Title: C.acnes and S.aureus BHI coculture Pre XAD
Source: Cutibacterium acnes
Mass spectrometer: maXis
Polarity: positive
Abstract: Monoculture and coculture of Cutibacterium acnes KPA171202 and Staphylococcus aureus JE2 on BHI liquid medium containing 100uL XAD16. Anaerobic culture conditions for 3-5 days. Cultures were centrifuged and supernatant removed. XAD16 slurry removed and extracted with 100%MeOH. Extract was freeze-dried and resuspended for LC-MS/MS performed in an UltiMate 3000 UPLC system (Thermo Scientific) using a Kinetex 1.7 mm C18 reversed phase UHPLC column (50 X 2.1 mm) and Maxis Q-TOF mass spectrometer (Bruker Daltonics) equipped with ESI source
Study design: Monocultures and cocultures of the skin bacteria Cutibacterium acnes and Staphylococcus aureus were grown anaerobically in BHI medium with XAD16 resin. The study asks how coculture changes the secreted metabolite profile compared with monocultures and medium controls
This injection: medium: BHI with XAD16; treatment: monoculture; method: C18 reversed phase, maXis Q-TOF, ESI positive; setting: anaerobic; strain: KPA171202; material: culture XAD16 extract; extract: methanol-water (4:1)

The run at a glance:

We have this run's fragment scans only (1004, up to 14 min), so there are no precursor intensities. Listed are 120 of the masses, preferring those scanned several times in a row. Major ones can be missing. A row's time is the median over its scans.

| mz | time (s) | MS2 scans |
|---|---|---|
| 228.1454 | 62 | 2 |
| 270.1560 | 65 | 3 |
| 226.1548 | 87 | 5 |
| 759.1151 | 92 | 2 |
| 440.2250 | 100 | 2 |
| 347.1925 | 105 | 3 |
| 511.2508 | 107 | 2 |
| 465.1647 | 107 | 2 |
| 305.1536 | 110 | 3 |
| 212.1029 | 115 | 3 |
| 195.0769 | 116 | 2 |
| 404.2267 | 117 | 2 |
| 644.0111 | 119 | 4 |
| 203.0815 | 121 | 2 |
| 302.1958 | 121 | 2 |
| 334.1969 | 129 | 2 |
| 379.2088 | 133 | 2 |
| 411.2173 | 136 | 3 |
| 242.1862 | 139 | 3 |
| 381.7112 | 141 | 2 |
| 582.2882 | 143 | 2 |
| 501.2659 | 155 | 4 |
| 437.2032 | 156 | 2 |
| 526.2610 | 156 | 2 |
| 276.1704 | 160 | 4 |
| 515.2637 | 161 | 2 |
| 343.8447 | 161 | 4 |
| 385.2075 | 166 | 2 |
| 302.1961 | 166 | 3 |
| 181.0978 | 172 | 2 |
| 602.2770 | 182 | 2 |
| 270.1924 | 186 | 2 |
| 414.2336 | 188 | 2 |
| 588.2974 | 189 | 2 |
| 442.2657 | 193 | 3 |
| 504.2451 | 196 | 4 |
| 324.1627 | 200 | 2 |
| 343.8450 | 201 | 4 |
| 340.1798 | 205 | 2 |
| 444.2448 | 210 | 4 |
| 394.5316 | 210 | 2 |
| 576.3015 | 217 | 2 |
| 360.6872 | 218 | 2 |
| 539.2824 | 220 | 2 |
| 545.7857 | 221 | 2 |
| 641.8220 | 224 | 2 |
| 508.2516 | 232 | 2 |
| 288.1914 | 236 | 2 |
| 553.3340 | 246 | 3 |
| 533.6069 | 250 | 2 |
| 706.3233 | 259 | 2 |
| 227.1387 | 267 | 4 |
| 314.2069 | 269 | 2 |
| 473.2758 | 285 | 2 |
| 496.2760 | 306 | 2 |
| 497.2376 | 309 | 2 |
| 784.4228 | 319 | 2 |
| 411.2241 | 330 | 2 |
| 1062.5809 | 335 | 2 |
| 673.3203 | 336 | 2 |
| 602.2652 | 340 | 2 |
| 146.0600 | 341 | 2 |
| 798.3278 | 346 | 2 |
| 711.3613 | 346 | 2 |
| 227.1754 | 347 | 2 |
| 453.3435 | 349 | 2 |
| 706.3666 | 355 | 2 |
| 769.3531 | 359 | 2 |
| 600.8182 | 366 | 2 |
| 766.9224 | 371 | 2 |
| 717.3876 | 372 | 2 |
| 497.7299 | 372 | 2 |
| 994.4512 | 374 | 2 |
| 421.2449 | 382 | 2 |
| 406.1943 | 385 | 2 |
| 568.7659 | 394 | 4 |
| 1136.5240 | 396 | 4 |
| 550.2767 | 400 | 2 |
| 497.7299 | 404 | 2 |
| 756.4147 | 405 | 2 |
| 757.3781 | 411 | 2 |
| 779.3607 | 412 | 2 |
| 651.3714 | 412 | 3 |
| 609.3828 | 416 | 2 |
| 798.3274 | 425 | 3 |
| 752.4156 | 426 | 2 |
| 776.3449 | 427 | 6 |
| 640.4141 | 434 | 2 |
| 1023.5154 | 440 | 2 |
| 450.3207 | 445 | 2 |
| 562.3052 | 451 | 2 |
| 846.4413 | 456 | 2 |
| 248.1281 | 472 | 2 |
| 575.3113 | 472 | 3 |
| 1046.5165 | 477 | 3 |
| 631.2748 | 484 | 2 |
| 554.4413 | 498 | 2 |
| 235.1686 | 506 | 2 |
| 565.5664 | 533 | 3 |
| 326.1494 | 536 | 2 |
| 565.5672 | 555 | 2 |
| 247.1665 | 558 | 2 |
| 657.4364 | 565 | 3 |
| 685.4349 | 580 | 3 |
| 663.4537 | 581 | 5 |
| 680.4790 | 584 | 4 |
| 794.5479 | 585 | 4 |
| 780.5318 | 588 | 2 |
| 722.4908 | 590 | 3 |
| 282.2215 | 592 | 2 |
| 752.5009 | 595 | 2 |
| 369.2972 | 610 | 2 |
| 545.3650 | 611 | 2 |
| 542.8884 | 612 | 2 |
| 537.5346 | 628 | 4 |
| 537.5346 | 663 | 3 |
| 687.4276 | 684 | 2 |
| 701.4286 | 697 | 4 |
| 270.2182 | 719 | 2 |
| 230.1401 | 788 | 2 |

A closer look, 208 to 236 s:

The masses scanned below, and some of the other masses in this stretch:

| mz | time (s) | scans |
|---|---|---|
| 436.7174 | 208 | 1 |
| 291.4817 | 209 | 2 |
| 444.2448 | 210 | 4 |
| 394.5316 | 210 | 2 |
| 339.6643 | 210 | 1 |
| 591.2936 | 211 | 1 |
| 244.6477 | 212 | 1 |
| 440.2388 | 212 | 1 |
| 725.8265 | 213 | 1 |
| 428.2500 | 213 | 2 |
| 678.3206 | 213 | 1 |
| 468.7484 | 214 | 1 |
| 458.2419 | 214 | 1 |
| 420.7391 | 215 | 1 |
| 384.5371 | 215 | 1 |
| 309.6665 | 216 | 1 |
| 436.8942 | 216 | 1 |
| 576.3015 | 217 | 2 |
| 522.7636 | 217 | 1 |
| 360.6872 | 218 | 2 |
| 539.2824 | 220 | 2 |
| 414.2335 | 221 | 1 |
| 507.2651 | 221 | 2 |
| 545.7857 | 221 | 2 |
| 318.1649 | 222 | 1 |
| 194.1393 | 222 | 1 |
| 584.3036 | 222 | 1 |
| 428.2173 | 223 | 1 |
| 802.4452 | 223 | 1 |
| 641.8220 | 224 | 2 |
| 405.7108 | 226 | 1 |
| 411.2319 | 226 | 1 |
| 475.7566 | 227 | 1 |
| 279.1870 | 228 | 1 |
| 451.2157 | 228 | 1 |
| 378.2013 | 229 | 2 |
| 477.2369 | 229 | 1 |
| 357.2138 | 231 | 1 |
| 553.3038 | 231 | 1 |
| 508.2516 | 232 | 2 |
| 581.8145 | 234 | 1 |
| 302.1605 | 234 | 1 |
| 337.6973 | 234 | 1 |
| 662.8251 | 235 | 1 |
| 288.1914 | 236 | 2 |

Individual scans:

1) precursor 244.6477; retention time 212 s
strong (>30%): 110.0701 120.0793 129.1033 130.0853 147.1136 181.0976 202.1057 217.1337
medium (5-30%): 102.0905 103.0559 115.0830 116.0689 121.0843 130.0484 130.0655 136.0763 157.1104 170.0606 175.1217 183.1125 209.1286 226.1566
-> No formula scored well. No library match.

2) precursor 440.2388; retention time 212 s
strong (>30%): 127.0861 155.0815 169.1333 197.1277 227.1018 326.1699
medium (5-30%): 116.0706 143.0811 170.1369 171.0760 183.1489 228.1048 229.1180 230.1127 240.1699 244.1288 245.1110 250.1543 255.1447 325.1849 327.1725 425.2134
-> Low-mass fragments fit 171.0760 C7H11N2O3+, 169.1333 C9H17N2O+, 143.0811 C6H11N2O2+, 116.0706 C5H10NO2+. Candidate ion formulas, none certain: C21H34N3O7+ 0.23. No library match.

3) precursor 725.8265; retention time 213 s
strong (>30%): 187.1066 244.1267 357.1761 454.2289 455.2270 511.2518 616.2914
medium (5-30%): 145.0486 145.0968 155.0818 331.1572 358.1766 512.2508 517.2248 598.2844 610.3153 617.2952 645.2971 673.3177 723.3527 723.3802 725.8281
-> Low-mass fragments fit 145.0968 C6H13N2O2+. No formula scored well. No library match.

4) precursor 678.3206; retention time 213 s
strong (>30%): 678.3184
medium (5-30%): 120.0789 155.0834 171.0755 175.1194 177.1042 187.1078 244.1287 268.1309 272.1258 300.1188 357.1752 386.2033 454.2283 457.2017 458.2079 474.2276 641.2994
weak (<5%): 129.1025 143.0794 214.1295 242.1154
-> Best ion formula, uncertain: C29H44N9O10+. (p = 0.51).
Annotated peaks:
- 129.1025: C6H13N2O+
- 171.0755: C7H11N2O3+
- 187.1078: C8H15N2O3+
- 214.1295: C8H16N5O2+
- 457.2017: C18H29N6O8+
- 678.3184: precursor

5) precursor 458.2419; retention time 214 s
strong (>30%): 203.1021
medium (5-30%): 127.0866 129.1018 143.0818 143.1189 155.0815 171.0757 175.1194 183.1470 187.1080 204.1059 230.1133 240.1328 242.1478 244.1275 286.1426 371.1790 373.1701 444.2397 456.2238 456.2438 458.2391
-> Low-mass fragments fit 171.0757 C7H11N2O3+, 129.1018 C6H13N2O+, 127.0866 C6H11N2O+. No formula scored well. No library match.

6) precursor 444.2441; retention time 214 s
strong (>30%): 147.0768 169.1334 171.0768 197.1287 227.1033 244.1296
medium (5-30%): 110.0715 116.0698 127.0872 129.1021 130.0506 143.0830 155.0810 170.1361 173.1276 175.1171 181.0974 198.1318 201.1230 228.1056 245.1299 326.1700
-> C19H34N5O7+; most likely C19H33N5O7 as [M+H]+. No structure assigned. (p = 0.88).
Annotated peaks:
- 110.0715: C5H8N3+
- 116.0698: C5H10NO2+
- 127.0872: C6H11N2O+
- 129.1021: C6H13N2O+
- 147.0768: C5H11N2O3+
- 155.0810: C7H11N2O2+
- 169.1334: C9H17N2O+
- 171.0768: C7H11N2O3+
- 173.1276: C8H17N2O2+
- 181.0974: C9H13N2O2+
- 197.1287: C10H17N2O2+
- 201.1230: C9H17N2O3+
- 326.1700: C15H24N3O5+

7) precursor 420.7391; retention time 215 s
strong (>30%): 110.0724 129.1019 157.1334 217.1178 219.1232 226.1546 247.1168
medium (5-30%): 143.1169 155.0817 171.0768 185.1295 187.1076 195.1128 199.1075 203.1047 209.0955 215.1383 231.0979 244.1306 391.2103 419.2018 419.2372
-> Low-mass fragments fit 157.1334 C8H17N2O+, 129.1019 C6H13N2O+. No formula scored well. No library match.

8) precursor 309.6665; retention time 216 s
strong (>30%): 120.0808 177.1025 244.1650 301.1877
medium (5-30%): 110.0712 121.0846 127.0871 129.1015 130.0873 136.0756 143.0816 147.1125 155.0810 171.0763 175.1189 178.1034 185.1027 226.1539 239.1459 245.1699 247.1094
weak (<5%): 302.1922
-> No formula scored well. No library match.

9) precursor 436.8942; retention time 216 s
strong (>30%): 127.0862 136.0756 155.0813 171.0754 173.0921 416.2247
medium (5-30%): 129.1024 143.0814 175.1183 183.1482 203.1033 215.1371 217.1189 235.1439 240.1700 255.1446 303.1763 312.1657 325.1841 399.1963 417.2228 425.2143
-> Low-mass fragments fit 171.0754 C7H11N2O3+, 155.0813 C7H11N2O2+, 143.0814 C6H11N2O2+, 136.0756 C8H10NO+, 129.1024 C6H13N2O+, 127.0862 C6H11N2O+. Possible markers: 136.0756 (tyrosine immonium). No formula scored well. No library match.

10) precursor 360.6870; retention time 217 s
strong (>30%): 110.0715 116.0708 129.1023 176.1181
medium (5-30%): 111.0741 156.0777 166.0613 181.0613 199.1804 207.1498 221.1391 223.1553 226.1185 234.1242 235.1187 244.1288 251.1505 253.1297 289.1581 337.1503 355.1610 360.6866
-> Low-mass fragments fit 129.1023 C6H13N2O+, 116.0708 C5H10NO2+. No formula scored well. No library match.

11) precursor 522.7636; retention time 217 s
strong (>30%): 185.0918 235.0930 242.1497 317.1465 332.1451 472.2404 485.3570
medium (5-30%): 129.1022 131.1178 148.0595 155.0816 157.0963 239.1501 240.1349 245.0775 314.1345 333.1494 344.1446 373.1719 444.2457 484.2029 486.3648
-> Low-mass fragments fit 131.1178 C6H15N2O+, 129.1022 C6H13N2O+. No formula scored well. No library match.

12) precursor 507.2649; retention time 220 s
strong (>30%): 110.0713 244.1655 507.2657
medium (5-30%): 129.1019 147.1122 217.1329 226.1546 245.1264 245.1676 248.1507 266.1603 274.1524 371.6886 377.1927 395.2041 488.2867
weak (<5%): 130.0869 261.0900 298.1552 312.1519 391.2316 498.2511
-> Low-mass fragments fit 147.1122 C6H15N2O2+, 129.1019 C6H13N2O+. No formula scored well. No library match.

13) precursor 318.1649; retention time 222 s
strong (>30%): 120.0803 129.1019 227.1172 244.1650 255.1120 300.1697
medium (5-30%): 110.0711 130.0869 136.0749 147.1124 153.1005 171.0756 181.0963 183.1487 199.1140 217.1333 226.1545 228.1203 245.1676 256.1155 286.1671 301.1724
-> Losses from the precursor: C2H2O3 to 244.1650. Low-mass fragments fit 171.0756 C7H11N2O3+, 147.1124 C6H15N2O2+, 129.1019 C6H13N2O+, 120.0803 C8H10N+. Possible markers: 120.0803 (phenylalanine immonium). No formula scored well. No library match.

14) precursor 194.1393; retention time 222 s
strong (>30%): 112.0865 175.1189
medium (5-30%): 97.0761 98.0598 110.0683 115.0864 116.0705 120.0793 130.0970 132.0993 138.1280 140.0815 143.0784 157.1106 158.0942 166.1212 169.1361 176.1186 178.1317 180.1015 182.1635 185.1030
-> Best ion formula, uncertain: C9H16N5+. The call may need more than this one scan. Some main peaks are unassigned, so the spectrum may be mixed.

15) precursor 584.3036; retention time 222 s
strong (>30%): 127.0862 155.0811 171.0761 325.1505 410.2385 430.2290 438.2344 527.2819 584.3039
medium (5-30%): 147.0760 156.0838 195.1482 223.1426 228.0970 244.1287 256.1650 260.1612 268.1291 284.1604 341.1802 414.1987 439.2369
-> C25H42N7O9+; most likely C25H41N7O9 as [M+H]+. No structure assigned. (p = 0.81).
Annotated peaks:
- 127.0862: C6H11N2O+
- 147.0760: C5H11N2O3+
- 155.0811: C7H11N2O2+
- 171.0761: C7H11N2O3+
- 195.1482: C11H19N2O+
- 223.1426: C12H19N2O2+
- 228.0970: C9H14N3O4+
- 256.1650: C12H22N3O3+
- 260.1612: C12H18N7+
- 325.1505: C14H21N4O5+
- 430.2290: C18H32N5O7+
- 438.2344: C20H32N5O6+
- 527.2819: C23H39N6O8+ loss of C2H3NO
- 584.3039: precursor

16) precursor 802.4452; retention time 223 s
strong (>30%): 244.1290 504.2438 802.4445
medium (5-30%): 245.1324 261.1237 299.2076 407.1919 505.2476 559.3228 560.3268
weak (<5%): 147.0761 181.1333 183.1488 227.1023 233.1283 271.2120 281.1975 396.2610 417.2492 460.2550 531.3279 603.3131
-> [M+H]+ of C38H59N9O10; a weak lead is CC(NC(=O)C(N)CCCCN)C(=O)NC(C(=O)N1CCCC1C(=O)NC(Cc1ccc(O)cc1)C(=O)N1CCCC1C(=O)NC(CCC(N)=O)C(=O)O)C(C)C or something close to it. (p = 0.52).
Annotated peaks:
- 147.0761: C5H11N2O3+
- 233.1283: C13H17N2O2+
- 261.1237: C14H17N2O3+
- 299.2076: C14H27N4O3+
- 504.2438: C24H34N5O7+
- 802.4445: precursor

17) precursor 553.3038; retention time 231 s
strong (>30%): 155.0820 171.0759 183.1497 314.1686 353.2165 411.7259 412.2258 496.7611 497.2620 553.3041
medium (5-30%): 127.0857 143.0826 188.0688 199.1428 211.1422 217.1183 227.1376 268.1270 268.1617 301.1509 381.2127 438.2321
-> Low-mass fragments fit 171.0759 C7H11N2O3+. No formula scored well. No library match.

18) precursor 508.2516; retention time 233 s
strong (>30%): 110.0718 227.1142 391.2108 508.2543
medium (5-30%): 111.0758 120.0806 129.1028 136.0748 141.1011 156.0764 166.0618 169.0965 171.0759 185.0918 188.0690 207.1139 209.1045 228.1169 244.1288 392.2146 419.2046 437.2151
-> Ion formula C22H34N7O7+; adduct and structure open. This scan alone may not settle the call. (p = 0.90).
Annotated peaks:
- 110.0718: C5H8N3+
- 120.0806: C8H10N+
- 129.1028: C6H13N2O+
- 136.0748: C8H10NO+
- 141.1011: C7H13N2O+
- 156.0764: C6H10N3O2+
- 169.0965: C8H13N2O2+
- 171.0759: C7H11N2O3+
- 185.0918: C8H13N2O3+
- 209.1045: C11H15NO3+•
- 227.1142: C9H15N4O3+
- 508.2543: precursor

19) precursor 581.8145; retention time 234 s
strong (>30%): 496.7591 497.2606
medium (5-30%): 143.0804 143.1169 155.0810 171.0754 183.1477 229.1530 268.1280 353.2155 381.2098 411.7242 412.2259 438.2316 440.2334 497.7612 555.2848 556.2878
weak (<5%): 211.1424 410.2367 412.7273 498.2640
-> Low-mass fragments fit 171.0754 C7H11N2O3+, 155.0810 C7H11N2O2+, 143.0804 C6H11N2O2+. No formula scored well. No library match.

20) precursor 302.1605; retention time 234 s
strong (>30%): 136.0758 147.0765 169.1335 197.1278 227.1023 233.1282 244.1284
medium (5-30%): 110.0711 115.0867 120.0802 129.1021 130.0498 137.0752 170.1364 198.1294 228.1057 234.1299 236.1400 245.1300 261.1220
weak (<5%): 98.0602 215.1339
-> Low-mass fragments fit 169.1335 C9H17N2O+, 136.0758 C8H10NO+, 130.0498 C5H8NO3+, 129.1021 C6H13N2O+, 120.0802 C8H10N+, 115.0867 C5H11N2O+, 110.0711 C5H8N3+. Possible markers: 136.0758 (tyrosine immonium). No formula scored well. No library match.

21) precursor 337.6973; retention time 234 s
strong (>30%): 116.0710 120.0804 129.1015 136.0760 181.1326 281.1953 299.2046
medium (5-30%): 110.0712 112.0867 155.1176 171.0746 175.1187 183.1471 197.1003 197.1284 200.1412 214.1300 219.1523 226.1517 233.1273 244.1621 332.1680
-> Low-mass fragments fit 136.0760 C8H10NO+, 120.0804 C8H10N+, 116.0710 C5H10NO2+, 112.0867 C5H10N3+. Possible markers: 136.0760 (tyrosine immonium), 120.0804 (phenylalanine immonium). No formula scored well. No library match.

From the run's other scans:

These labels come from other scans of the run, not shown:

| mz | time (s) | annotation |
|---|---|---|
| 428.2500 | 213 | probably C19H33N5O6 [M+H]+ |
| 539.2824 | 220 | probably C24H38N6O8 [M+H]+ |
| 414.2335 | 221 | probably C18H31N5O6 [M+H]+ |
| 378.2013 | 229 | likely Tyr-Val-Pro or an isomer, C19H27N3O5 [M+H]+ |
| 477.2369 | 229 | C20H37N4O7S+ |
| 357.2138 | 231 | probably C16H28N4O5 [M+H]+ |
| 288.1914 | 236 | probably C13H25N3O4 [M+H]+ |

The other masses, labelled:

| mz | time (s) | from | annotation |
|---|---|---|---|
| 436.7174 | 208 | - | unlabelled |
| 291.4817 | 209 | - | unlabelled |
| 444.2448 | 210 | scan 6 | probably C19H33N5O7 [M+H]+ |
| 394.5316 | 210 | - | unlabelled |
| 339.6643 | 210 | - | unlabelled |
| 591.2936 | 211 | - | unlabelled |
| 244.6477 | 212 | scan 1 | unlabelled |
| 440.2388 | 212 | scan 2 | unlabelled |
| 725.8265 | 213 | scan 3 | unlabelled |
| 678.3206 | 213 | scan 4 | tentatively C29H44N9O10+ |
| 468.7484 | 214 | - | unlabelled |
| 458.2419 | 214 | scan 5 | unlabelled |
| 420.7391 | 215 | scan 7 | unlabelled |
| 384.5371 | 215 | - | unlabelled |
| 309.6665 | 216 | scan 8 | unlabelled |
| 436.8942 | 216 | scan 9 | unlabelled |
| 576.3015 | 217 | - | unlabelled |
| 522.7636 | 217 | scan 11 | unlabelled |
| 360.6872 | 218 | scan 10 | unlabelled |
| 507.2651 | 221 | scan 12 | unlabelled |
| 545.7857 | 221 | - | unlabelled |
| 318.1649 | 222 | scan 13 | unlabelled |
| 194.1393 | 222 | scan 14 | tentatively C9H16N5+ (the spectrum may be mixed) |
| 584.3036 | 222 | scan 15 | probably C25H41N7O9 [M+H]+ |
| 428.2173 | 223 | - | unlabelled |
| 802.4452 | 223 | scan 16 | tentatively CC(NC(=O)C(N)CCCCN)C(=O)NC(C(=O)N1CCCC1C(=O)NC(Cc1ccc(O)cc1)C(=O)N1CCCC1C(=O)NC(CCC(N)=O)C(=O)O)C(C)C or an isomer, C38H59N9O10 [M+H]+ |
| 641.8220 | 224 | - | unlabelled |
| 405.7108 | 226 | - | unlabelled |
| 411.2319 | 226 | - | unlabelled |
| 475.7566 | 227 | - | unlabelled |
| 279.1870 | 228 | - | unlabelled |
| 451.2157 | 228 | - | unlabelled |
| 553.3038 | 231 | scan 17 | unlabelled |
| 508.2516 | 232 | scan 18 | probably C22H34N7O7+ |
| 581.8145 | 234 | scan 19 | unlabelled |
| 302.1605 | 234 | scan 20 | unlabelled |
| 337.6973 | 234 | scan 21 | unlabelled |
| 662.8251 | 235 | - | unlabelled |